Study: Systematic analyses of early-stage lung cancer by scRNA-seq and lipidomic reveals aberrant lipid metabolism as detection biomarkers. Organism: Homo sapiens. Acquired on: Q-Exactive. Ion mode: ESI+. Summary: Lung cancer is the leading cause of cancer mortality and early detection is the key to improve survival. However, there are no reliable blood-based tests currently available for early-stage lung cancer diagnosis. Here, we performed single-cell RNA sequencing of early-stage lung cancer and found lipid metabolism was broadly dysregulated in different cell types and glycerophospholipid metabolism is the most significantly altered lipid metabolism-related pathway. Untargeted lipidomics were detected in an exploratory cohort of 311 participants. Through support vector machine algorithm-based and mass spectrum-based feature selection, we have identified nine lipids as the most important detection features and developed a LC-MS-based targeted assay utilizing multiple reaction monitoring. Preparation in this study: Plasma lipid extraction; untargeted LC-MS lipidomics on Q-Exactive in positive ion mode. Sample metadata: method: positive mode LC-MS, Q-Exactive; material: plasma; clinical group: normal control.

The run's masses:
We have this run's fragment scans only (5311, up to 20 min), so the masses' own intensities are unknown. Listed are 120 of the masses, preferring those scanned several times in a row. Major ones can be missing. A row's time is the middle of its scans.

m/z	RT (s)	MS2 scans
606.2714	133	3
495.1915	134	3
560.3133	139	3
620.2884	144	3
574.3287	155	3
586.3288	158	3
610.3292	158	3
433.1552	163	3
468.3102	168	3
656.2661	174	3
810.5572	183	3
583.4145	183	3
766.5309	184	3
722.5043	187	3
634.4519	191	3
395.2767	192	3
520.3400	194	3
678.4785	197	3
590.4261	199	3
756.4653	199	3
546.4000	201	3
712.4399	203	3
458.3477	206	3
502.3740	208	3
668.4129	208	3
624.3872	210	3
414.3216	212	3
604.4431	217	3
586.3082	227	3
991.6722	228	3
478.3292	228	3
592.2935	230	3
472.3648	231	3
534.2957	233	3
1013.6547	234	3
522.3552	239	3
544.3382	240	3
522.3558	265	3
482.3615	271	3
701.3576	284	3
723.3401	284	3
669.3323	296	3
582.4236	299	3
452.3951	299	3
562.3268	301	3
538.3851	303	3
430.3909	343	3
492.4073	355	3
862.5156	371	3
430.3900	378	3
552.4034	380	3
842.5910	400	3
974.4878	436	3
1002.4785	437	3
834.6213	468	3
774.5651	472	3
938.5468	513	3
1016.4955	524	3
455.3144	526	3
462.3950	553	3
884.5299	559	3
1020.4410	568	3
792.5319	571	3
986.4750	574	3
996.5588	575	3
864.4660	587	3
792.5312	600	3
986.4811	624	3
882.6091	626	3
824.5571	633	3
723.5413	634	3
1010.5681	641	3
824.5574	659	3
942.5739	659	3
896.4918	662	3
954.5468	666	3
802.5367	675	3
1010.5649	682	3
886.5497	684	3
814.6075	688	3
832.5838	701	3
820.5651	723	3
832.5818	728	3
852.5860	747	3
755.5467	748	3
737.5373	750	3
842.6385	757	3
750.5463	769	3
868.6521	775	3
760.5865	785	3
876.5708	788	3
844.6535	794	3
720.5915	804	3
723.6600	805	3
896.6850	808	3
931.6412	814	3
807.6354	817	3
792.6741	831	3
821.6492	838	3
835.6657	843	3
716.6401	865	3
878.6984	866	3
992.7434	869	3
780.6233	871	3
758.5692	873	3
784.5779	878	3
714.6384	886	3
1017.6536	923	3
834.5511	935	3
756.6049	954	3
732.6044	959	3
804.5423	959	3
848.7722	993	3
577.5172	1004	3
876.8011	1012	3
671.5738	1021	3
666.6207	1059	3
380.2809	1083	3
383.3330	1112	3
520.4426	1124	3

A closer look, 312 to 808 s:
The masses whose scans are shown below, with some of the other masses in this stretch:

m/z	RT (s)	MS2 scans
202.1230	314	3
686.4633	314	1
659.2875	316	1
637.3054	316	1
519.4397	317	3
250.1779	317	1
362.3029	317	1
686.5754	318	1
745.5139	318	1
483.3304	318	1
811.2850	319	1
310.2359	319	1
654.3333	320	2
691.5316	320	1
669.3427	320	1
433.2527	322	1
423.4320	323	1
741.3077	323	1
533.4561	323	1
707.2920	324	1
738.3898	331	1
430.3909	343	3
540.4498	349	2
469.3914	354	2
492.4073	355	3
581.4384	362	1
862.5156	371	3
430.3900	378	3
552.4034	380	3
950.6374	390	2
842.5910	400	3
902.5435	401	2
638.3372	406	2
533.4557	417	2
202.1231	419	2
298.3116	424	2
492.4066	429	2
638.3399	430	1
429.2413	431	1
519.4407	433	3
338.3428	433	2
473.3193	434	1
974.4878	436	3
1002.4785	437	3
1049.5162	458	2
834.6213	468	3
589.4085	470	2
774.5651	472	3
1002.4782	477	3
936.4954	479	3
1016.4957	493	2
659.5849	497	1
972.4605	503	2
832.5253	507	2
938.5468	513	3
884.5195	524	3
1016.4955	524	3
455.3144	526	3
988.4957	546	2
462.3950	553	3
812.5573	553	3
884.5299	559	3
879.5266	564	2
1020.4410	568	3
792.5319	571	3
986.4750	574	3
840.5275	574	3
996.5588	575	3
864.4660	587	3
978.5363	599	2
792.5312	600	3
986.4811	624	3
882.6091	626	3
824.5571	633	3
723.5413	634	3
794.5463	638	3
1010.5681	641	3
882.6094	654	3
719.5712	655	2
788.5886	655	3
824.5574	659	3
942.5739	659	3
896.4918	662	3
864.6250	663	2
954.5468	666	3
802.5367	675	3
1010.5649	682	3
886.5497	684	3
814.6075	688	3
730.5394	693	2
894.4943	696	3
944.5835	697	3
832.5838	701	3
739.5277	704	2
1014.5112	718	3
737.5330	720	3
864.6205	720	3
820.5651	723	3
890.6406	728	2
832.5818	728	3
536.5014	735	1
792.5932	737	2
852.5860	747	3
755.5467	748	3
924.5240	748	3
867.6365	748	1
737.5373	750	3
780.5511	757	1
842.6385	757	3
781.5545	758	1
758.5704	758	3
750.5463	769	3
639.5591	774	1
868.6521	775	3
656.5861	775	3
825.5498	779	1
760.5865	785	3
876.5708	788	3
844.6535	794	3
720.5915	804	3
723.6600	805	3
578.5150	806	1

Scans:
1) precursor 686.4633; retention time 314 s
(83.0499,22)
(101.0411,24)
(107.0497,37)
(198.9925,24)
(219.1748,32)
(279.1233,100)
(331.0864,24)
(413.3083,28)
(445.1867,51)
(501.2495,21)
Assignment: Likely formula C40H60O8 ([M+NH4]+, ion C40H64NO8+). Estimated probability 0.93.
Candidates for C40H60O8 [M+NH4]+, with the chance of each:
- CC(C)(C)c1cc(CCC(=O)OCC2(COC(=O)CCc3cc(C(C)(C)C)c(O)c(C(C)(C)C)c3)COCOC2)cc(C(C)(C)C)c1O (in silico): 0.19
- CC(COC=O)(COC(=O)CCc1cc(C(C)(C)C)c(O)c(C(C)(C)C)c1)COC(=O)CCc1cc(C(C)(C)C)c(O)c(C(C)(C)C)c1: 0.04
- something else: 0.77
Peak formulas, by exact mass:
- 83.0499 C5H7O+
- 107.0497 C7H7O+
- 219.1748 C15H23O+
- 279.1233 C15H19O5+
- 413.3083 C27H41O3+
- 445.1867 C24H29O8+
- 501.2495 C28H37O8+

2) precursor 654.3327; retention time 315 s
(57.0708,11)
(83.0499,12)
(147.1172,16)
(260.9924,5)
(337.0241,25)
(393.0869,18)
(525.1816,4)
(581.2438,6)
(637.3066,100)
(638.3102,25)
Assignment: Tentatively CC(C)(C)c1ccc(OP2(=O)OCC3(CO2)COP(=O)(Oc2ccc(C(C)(C)C)cc2C(C)(C)C)OC3)c(C(C)(C)C)c1 (C33H50O8P2, [M+NH4]+). Estimated probability 0.63.
Candidates for C33H50O8P2 [M+NH4]+, with the chance of each:
- CC(C)(C)c1ccc(OP2(=O)OCC3(CO2)COP(=O)(Oc2ccc(C(C)(C)C)cc2C(C)(C)C)OC3)c(C(C)(C)C)c1: 0.63
- something else: 0.37
Peak formulas, by exact mass:
- 57.0708 C4H9+
- 83.0499 C5H7O+
- 147.1172 C11H15+
- 393.0869 C15H23O8P2+
- 525.1816 C25H35O8P2+
- 581.2438 C29H43O8P2+ (loss of C4H11N)
- 637.3066 C33H51O8P2+ (loss of NH3)

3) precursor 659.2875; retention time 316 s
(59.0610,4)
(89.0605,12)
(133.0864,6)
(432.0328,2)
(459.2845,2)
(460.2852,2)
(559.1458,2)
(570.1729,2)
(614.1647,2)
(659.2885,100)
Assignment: Elutes with scan 2, and together they fit one molecule, C33H50O8P2, as [M+NH4]+ there and [M+Na]+ here. Tentatively CC(C)(C)c1ccc(OP2(=O)OCC3(CO2)COP(=O)(Oc2ccc(C(C)(C)C)cc2C(C)(C)C)OC3)c(C(C)(C)C)c1 (C33H50O8P2, [M+Na]+). This ion alone may not settle the call. Estimated probability 0.52.

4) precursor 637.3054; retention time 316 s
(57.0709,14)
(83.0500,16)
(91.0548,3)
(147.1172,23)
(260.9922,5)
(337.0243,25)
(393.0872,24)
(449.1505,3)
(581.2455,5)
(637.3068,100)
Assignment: Appears at about the same time as scan 2, and the two masses fit one molecule, C33H50O8P2, as [M+NH4]+ there and [M+H]+ here. Without that clue: Tentative composition C23H46N6NaO13+. A better scan would help confirm this. Estimated probability 0.70.
Peak formulas, by exact mass:
- 57.0709 C4H9+
- 83.0500 C5H7O+
- 91.0548 C7H7+
- 147.1172 C11H15+
- 581.2455 C19H38N6NaO13+ (loss of C4H8)
- 637.3068 C23H46N6NaO13+ precursor

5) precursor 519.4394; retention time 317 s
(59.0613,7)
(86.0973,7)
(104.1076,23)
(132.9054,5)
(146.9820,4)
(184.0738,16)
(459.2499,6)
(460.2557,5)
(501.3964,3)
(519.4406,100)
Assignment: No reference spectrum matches. No confident formula. Small ions: 104.1076 C5H14NO+, 86.0973 C5H12N+, 59.0613 C2H7N2+. Commonly read as 104.1076 (choline), though other structures fit.

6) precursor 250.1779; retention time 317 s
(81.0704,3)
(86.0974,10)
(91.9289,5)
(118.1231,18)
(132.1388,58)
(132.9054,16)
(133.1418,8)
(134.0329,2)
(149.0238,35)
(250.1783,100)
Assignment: [M+Na]+ of C13H25NO2; a weak lead is 13-aminotridec-8-enoic acid, NCCCCC=CCCCCCCC(=O)O or something close to it. This ion alone may not settle the call. Estimated probability 0.57.
Peak formulas, by exact mass:
- 81.0704 C6H9+
- 86.0974 C5H12N+
- 118.1231 C6H16NO+
- 132.1388 C7H18NO+
- 250.1783 C13H25NNaO2+ precursor

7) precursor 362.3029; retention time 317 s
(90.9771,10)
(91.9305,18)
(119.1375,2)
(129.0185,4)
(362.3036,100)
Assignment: Tentative composition C21H41NNaO2+. This ion alone may not settle the call.

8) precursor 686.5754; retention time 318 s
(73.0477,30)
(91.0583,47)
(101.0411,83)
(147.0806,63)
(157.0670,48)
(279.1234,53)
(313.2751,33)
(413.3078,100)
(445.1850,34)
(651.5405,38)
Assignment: Lipid: DG 16:0_24:6 (C43H72O5, [M+NH4]+).
Peak formulas, by exact mass:
- 147.0806 C10H11O+
- 157.0670 C11H9O+
- 279.1234 C15H19O5+
- 313.2751 C19H37O3+
- 413.3078 C27H41O3+
- 651.5405 C43H71O4+ (loss of H2O + NH3)

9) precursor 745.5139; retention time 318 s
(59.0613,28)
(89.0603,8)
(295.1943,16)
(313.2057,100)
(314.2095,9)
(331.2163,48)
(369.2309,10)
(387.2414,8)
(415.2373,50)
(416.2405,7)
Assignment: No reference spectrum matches. No confident formula. Small ions: 89.0603 C4H9O2+, 59.0613 C2H7N2+.

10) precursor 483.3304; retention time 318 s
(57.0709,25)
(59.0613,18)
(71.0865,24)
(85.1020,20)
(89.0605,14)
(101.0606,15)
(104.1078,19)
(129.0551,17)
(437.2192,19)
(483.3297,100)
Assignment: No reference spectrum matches. No confident formula. Small ions: 104.1078 C5H14NO+, 89.0605 C4H9O2+, 85.1020 C6H13+, 71.0865 C5H11+, 59.0613 C2H7N2+, 57.0709 C4H9+. Commonly read as 104.1078 (choline), 89.0605 (polyethylene glycol unit), though other structures fit.

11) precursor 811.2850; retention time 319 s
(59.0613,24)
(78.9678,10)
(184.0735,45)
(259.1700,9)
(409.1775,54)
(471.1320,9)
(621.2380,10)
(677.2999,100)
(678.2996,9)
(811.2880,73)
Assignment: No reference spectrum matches. No confident formula. Small ions: 59.0613 C2H7N2+.

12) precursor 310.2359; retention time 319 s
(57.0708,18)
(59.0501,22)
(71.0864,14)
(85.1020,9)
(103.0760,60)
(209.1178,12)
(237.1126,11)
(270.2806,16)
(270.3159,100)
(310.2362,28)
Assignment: Tentative composition C18H32NO3+. The call may need more than this one scan.

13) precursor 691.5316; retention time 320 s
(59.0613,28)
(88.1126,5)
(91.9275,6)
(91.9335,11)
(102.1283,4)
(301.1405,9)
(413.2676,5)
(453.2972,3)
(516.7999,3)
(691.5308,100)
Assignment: Appears at about the same time as scan 8, and the two masses fit one molecule, C43H72O5, as [M+NH4]+ there and [M+Na]+ here. Going by this scan only: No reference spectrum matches. No confident formula. Small ions: 102.1283 C6H16N+, 88.1126 C5H14N+, 59.0613 C2H7N2+.

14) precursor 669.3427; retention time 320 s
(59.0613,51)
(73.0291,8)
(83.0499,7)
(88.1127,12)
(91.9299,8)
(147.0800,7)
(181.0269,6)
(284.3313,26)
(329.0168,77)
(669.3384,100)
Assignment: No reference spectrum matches. No confident formula. Small ions: 88.1127 C5H14N+, 73.0291 C3H5O2+, 59.0613 C2H7N2+.

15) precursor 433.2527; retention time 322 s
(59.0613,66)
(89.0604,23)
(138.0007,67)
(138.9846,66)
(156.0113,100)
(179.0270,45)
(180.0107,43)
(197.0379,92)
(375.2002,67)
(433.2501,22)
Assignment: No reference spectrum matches. No confident formula. Small ions: 89.0604 C4H9O2+, 59.0613 C2H7N2+. Commonly read as 89.0604 (polyethylene glycol unit), though other structures fit.

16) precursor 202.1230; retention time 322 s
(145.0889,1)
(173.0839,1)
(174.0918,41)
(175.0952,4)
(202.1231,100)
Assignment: Tentatively 6-ethoxy-2,4-dimethylquinoline, CCOc1ccc2nc(C)cc(C)c2c1 (C13H15NO, [M+H]+). Estimated probability 0.67. Likely class: Quinolines and derivatives.
Candidates for C13H15NO [M+H]+, with the chance of each:
- 6-ethoxy-2,4-dimethylquinoline, CCOc1ccc2nc(C)cc(C)c2c1: 0.67
- something else: 0.33
Peak formulas, by exact mass:
- 174.0918 C11H12NO+ (loss of C2H4)
- 202.1231 C13H16NO+ precursor

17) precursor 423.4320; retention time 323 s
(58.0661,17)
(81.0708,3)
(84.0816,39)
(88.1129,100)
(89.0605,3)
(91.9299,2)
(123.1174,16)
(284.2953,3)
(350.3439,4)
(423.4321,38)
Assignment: Likely N-(2,2,6,6-tetramethylpiperidin-4-yl)octadecanamide, CCCCCCCCCCCCCCCCCC(=O)NC1CC(C)(C)NC(C)(C)C1 or a close isomer (C27H54N2O, [M+H]+). Estimated probability 0.74.
Peak formulas, by exact mass:
- 58.0661 C3H8N+
- 84.0816 C5H10N+
- 88.1129 C5H14N+
- 123.1174 C9H15+
- 423.4321 C27H55N2O+ precursor

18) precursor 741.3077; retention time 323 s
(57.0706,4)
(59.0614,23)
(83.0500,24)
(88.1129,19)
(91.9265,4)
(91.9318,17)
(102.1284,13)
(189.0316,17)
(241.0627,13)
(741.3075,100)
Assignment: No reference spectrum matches. No confident formula. Small ions: 102.1284 C6H16N+, 88.1129 C5H14N+, 59.0614 C2H7N2+, 57.0706 C4H9+.

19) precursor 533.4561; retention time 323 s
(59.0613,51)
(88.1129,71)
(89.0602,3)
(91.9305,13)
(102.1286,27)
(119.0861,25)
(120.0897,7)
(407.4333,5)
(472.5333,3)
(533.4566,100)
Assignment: Ion formula C32H62NaO4+; adduct and structure open. This ion alone may not settle the call. Much of the strong signal is not assigned to this ion.

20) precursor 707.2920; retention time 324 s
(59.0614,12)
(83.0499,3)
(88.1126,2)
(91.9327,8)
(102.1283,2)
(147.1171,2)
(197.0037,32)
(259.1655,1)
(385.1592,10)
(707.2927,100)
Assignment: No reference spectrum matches. No confident formula. Small ions: 102.1283 C6H16N+, 88.1126 C5H14N+, 59.0614 C2H7N2+.

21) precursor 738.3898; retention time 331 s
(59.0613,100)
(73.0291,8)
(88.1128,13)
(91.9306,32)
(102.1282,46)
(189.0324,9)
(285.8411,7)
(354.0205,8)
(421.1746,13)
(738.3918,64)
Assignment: Tentatively Antioxidant TH-1790, Cc1cc(C(C)(C)C)c(O)c(C)c1Cn1c(=O)n(Cc2c(C)cc(C(C)(C)C)c(O)c2C)c(=O)n(Cc2c(C)cc(C(C)(C)C)c(O)c2C)c1=O (C42H57N3O6, [M+K]+). This ion alone may not settle the call. Estimated probability 0.59.
Peak formulas, by exact mass:
- 59.0613 C2H7N2+
- 73.0291 C3H5O2+
- 88.1128 C5H14N+
- 102.1282 C6H16N+
- 189.0324 C9H10KO2+
- 421.1746 C19H30KN2O6+
- 738.3918 C42H57KN3O6+ precursor

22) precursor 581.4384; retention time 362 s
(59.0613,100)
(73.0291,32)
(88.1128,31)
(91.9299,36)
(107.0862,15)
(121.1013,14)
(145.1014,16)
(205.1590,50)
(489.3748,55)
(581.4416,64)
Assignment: Likely formula C41H56O2 ([M+H]+, ion C41H57O2+). A better scan would help confirm this. Estimated probability 0.70.
Peak formulas, by exact mass:
- 73.0291 C3H5O2+
- 107.0862 C8H11+
- 121.1013 C9H13+
- 145.1014 C11H13+
- 205.1590 C14H21O+
- 489.3748 C34H49O2+ (loss of C7H8)
- 581.4416 C41H57O2+ precursor

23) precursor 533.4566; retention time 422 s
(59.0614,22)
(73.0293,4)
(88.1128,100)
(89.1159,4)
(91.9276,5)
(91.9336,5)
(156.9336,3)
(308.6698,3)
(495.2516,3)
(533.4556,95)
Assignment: Ion formula C32H62NaO4+; adduct and structure open. This ion alone may not settle the call. Much of the strong signal is not assigned to this ion.

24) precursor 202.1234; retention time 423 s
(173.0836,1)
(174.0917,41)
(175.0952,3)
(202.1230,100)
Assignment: Tentatively 6-ethoxy-2,4-dimethylquinoline, CCOc1ccc2nc(C)cc(C)c2c1 (C13H15NO, [M+H]+). Estimated probability 0.67.
Candidates for C13H15NO [M+H]+, with the chance of each:
- 6-ethoxy-2,4-dimethylquinoline, CCOc1ccc2nc(C)cc(C)c2c1: 0.67
- something else: 0.33
Peak formulas, by exact mass:
- 174.0917 C11H12NO+ (loss of C2H4)
- 202.1230 C13H16NO+ precursor

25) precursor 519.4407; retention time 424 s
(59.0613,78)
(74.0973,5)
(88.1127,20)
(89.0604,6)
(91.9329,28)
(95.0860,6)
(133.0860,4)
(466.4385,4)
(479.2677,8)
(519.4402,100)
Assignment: Tentative composition C31H60NaO4+. This ion alone may not settle the call. Much of the strong signal is not assigned to this ion.

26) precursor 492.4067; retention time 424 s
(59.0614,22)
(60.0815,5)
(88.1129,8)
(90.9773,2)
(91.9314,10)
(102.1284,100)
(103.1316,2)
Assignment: Tentative composition C30H54NO4+. Estimated probability 0.65.
Peak formulas, by exact mass:
- 60.0815 C3H10N+
- 88.1129 C5H14N+
- 102.1284 C6H16N+

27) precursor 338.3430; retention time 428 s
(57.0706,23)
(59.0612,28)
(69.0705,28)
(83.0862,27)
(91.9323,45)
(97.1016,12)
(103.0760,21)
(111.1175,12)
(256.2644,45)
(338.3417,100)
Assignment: Likely formula C22H43NO ([M+H]+, ion C22H44NO+). Estimated probability 0.73.
Candidates for C22H43NO [M+H]+, with the chance of each:
- N-cyclohexylhexadecanamide, CCCCCCCCCCCCCCCC(=O)NC1CCCCC1: 0.37
- something else: 0.63
Peak formulas, by exact mass:
- 57.0706 C4H9+
- 69.0705 C5H9+
- 83.0862 C6H11+
- 97.1016 C7H13+
- 111.1175 C8H15+
- 256.2644 C16H34NO+ (loss of C6H10)
- 338.3417 C22H44NO+ precursor

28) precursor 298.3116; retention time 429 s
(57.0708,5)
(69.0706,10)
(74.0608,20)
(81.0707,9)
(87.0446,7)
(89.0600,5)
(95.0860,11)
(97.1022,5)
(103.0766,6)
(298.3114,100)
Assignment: Likely formula C19H39NO ([M+H]+, ion C19H40NO+). Estimated probability 0.75.
Peak formulas, by exact mass:
- 57.0708 C4H9+
- 69.0706 C5H9+
- 74.0608 C3H8NO+
- 81.0707 C6H9+
- 95.0860 C7H11+
- 97.1022 C7H13+
- 298.3114 C19H40NO+ precursor

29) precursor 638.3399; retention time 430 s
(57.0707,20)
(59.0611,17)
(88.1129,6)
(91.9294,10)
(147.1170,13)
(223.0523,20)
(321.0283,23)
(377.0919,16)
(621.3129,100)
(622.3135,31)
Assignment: Likely formula C33H50O7P2 ([M+NH4]+, ion C33H54NO7P2+). A better scan would help confirm this. Estimated probability 0.73.
Candidates for C33H50O7P2 [M+NH4]+, with the chance of each:
- CC(C)(C)c1ccc(OP2OCC3(CO2)COP(=O)(Oc2ccc(C(C)(C)C)cc2C(C)(C)C)OC3)c(C(C)(C)C)c1: 0.39
- something else: 0.61
Peak formulas, by exact mass:
- 57.0707 C4H9+
- 147.1170 C11H15+
- 377.0919 C15H23O7P2+
- 621.3129 C33H51O7P2+ (loss of NH3)

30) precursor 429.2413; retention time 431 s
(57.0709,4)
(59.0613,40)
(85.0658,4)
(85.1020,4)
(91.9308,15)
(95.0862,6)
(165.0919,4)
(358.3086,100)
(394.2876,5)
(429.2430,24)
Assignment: Tentative composition C24H38KO4+. A better scan would help confirm this. Much of the strong signal is not assigned to this ion.

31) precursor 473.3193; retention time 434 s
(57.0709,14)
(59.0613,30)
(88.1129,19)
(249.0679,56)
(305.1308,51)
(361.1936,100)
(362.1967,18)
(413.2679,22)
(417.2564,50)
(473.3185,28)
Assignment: Likely formula C29H45O3P ([M+H]+, ion C29H46O3P+). Estimated probability 0.91. Likely class: Benzene and substituted derivatives.
Candidates for C29H45O3P [M+H]+, with the chance of each:
- CC(C)(C)c1ccc(OP(C)(=O)Oc2ccc(C(C)(C)C)cc2C(C)(C)C)c(C(C)(C)C)c1: 0.25
- bis(2,4-ditert-butylphenyl) methyl phosphite, COP(Oc1ccc(C(C)(C)C)cc1C(C)(C)C)Oc1ccc(C(C)(C)C)cc1C(C)(C)C: 0.14
- Cc1cc(C(C)(C)C)c(OP(O)Oc2ccc(C(C)(C)C)cc2C(C)(C)C)c(C(C)(C)C)c1: 0.11
- something else: 0.50
Peak formulas, by exact mass:
- 57.0709 C4H9+
- 249.0679 C13H14O3P+
- 305.1308 C17H22O3P+
- 361.1936 C21H30O3P+
- 417.2564 C25H38O3P+ (loss of C4H8)
- 473.3185 C29H46O3P+ precursor

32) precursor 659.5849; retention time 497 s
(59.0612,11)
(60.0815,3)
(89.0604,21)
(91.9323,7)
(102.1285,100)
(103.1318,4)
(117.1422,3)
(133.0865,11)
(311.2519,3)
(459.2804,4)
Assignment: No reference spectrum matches. No confident formula. Small ions: 102.1285 C6H16N+, 89.0604 C4H9O2+, 59.0612 C2H7N2+. Commonly read as 89.0604 (polyethylene glycol unit), though other structures fit.

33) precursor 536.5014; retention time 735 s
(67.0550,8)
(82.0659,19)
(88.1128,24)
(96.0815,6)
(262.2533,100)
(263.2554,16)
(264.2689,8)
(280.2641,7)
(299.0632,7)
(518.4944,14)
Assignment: Ion formula C34H66NO3+; adduct and structure open. Estimated probability 1.00.
Peak formulas, by exact mass:
- 67.0550 C5H7+
- 82.0659 C5H8N+
- 88.1128 C5H14N+
- 96.0815 C6H10N+
- 262.2533 C18H32N+
- 264.2689 C18H34N+
- 280.2641 C18H34NO+
- 518.4944 C34H64NO2+ (loss of H2O)

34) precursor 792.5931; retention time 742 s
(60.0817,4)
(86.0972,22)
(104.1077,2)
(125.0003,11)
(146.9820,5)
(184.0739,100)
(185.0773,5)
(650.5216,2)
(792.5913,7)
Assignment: Lipid PC O-38:6 (C46H82NO7P, [M+H]+); chains and positions are not fixed. Estimated probability 0.90.
Peak formulas, by exact mass:
- 60.0817 C3H10N+
- 86.0972 C5H12N+
- 125.0003 C2H6O4P+
- 792.5913 C46H83NO7P+ precursor

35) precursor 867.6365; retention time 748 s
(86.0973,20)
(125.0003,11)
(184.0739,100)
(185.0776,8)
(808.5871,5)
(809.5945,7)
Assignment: Tentative composition C49H89NO9P+.

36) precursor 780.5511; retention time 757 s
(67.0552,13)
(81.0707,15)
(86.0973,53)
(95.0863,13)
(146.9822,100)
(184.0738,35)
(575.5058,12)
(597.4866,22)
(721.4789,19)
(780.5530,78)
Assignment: Likely formula C42H80NO8P ([M+Na]+, ion C42H80NNaO8P+). Estimated probability 0.96.
Peak formulas, by exact mass:
- 67.0552 C5H7+
- 81.0707 C6H9+
- 86.0973 C5H12N+
- 95.0863 C7H11+
- 146.9822 C2H5NaO4P+
- 721.4789 C39H71NaO8P+ (loss of C3H9N)
- 780.5530 C42H80NNaO8P+ precursor

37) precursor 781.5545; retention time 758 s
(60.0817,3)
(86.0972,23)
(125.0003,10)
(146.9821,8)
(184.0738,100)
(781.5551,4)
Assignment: A weak lead: PC 36:5, C44H78NO8P, [M+H]+. The selected precursor is its M+1 isotope peak. Estimated probability 0.56.

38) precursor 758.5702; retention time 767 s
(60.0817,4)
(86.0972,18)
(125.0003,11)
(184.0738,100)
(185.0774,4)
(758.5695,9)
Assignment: Comes out with scan 36, and the two masses fit one molecule, C42H80NO8P, as [M+Na]+ there and [M+H]+ here. phosphatidylcholine; PC 34:2; C42H80NO8P; [M+H]+.
Peak formulas, by exact mass:
- 86.0972 C5H12N+
- 125.0003 C2H6O4P+
- 758.5695 C42H81NO8P+ precursor

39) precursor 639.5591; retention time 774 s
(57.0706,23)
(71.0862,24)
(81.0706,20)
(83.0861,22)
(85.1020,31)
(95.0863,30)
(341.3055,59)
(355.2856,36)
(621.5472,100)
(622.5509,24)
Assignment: Ion formula C39H75O6+; adduct and structure open. Estimated probability 0.94. Likely class: Glycerolipids.
Peak formulas, by exact mass:
- 57.0706 C4H9+
- 71.0862 C5H11+
- 81.0706 C6H9+
- 83.0861 C6H11+
- 85.1020 C6H13+
- 95.0863 C7H11+
- 341.3055 C21H41O3+
- 355.2856 C21H39O4+
- 621.5472 C39H73O5+ (loss of H2O)

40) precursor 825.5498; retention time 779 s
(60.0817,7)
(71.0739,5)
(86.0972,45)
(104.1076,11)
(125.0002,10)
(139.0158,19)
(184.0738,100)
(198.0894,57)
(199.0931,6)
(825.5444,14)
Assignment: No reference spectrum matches. No confident formula. Small ions: 104.1076 C5H14NO+, 86.0972 C5H12N+, 60.0817 C3H10N+.

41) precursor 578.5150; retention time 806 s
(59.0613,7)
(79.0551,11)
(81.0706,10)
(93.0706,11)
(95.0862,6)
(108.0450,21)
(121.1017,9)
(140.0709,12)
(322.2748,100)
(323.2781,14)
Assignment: Ion formula C36H68NO4+; adduct and structure open. Estimated probability 0.98.
Peak formulas, by exact mass:
- 79.0551 C6H7+
- 81.0706 C6H9+
- 93.0706 C7H9+
- 95.0862 C7H11+
- 108.0450 C6H6NO+
- 121.1017 C9H13+
- 140.0709 C7H10NO2+
- 322.2748 C20H36NO2+

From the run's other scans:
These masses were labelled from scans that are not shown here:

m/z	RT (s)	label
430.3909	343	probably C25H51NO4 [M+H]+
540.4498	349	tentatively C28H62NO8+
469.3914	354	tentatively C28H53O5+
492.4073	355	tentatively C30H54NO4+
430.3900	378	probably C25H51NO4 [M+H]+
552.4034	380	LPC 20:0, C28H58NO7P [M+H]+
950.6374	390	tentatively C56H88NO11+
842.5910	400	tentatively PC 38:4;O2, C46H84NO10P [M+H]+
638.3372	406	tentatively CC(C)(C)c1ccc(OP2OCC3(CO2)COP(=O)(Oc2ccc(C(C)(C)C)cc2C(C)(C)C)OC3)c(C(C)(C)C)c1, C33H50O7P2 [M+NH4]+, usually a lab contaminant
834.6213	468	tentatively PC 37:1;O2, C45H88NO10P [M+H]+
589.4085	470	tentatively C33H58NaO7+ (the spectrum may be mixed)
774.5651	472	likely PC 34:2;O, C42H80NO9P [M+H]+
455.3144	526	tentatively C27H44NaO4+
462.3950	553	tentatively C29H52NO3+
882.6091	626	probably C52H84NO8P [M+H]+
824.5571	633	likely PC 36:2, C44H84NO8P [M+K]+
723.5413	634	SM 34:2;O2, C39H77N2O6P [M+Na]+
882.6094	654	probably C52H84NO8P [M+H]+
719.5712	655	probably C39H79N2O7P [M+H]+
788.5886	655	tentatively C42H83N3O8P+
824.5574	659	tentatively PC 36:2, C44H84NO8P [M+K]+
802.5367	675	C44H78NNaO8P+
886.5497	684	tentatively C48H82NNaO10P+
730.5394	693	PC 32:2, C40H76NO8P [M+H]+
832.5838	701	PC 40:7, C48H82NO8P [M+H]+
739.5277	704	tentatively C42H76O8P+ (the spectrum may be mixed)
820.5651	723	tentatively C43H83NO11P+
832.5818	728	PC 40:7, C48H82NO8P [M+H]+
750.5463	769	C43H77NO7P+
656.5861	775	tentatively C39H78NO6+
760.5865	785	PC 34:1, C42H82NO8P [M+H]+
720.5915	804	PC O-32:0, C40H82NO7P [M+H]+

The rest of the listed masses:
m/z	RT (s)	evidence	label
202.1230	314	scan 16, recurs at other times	tentatively 6-ethoxy-2,4-dimethylquinoline, C13H15NO [M+H]+ (perhaps background, or a peak's tail)
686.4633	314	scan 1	probably C40H60O8 [M+NH4]+
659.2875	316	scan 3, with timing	probably [M+Na]+ of the molecule that gives 654.3333 (C33H50O8P2), usually a lab contaminant
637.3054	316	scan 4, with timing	tentatively C23H46N6NaO13+, though it may just be [M+H]+ of the molecule that gives 654.3333 (C33H50O8P2), usually a lab contaminant
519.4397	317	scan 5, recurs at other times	not assigned (perhaps background, or a peak's tail)
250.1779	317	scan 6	tentatively 13-aminotridec-8-enoic acid or an isomer, C13H25NO2 [M+Na]+
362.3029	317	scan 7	tentatively C21H41NNaO2+
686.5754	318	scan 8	DG 16:0_24:6, C43H72O5 [M+NH4]+
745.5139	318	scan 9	not assigned
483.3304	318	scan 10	not assigned
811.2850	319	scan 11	not assigned
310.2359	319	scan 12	tentatively C18H32NO3+
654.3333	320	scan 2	tentatively CC(C)(C)c1ccc(OP2(=O)OCC3(CO2)COP(=O)(Oc2ccc(C(C)(C)C)cc2C(C)(C)C)OC3)c(C(C)(C)C)c1, C33H50O8P2 [M+NH4]+, usually a lab contaminant
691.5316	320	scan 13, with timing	probably [M+Na]+ of the molecule that gives 686.5754 (DG 16:0_24:6)
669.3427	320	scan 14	not assigned
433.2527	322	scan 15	not assigned
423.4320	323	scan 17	likely N-(2,2,6,6-tetramethylpiperidin-4-yl)octadecanamide or an isomer, C27H54N2O [M+H]+, usually a lab contaminant
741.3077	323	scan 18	not assigned
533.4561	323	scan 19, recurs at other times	probably C32H62NaO4+ (the spectrum may be mixed) (perhaps background, or a peak's tail)
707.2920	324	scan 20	not assigned
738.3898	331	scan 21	tentatively Antioxidant TH-1790, C42H57N3O6 [M+K]+, usually a lab contaminant
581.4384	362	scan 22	probably C41H56O2 [M+H]+
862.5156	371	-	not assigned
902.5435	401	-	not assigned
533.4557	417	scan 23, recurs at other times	probably C32H62NaO4+ (the spectrum may be mixed) (perhaps background, or a peak's tail)
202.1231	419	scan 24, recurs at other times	tentatively 6-ethoxy-2,4-dimethylquinoline, C13H15NO [M+H]+ (perhaps background, or a peak's tail)
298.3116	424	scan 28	probably C19H39NO [M+H]+
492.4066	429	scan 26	tentatively C30H54NO4+
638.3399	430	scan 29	probably C33H50O7P2 [M+NH4]+
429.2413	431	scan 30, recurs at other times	tentatively C24H38KO4+ (the spectrum may be mixed) (perhaps background, or a peak's tail)
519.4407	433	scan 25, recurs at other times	tentatively C31H60NaO4+ (the spectrum may be mixed) (perhaps background, or a peak's tail)
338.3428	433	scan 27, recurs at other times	probably C22H43NO [M+H]+ (perhaps background, or a peak's tail)
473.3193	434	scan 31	probably C29H45O3P [M+H]+
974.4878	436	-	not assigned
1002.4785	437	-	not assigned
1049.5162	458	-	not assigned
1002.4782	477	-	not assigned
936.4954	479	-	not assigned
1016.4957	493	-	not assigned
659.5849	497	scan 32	not assigned
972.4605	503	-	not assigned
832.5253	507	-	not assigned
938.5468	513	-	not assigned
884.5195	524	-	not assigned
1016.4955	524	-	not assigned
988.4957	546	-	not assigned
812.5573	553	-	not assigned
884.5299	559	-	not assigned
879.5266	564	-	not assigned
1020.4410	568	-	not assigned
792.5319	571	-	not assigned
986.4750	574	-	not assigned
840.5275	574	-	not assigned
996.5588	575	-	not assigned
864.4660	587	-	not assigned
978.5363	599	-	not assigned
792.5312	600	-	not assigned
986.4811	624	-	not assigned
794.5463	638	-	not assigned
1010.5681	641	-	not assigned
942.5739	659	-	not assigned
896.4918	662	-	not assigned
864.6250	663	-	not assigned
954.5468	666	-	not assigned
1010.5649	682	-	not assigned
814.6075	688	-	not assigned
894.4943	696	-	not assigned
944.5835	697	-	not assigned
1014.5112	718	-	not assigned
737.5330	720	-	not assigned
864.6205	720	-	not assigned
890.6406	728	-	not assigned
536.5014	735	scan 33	C34H66NO3+
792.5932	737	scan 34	PC O-38:6, C46H82NO7P [M+H]+
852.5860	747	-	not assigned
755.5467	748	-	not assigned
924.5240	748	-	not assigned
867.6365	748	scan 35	perhaps an isotope peak of C49H89NO9P+
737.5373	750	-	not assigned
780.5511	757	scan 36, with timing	probably [M+Na]+ of the molecule that gives 758.5704 (PC 34:2)
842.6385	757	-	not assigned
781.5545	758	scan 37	perhaps an isotope peak of C44H79NO8P+
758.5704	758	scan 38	PC 34:2, C42H80NO8P [M+H]+
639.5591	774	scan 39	C39H75O6+
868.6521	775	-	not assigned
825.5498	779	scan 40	not assigned
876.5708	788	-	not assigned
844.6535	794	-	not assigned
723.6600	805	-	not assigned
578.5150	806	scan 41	C36H68NO4+

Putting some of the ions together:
- At 318 s, 2 masses probably come from one molecule, DG 16:0_24:6 (C43H72O5): 686.5754 [M+NH4]+ and 691.5316 [M+Na]+.
- At 320 s, 2 masses probably come from one molecule, tentatively CC(C)(C)c1ccc(OP2(=O)OCC3(CO2)COP(=O)(Oc2ccc(C(C)(C)C)cc2C(C)(C)C)OC3)c(C(C)(C)C)c1 (C33H50O8P2), usually a lab contaminant: 654.3333 [M+NH4]+ and 659.2875 [M+Na]+.
- At 758 s, 2 masses probably come from one molecule, PC 34:2 (C42H80NO8P): 758.5704 [M+H]+ and 780.5511 [M+Na]+.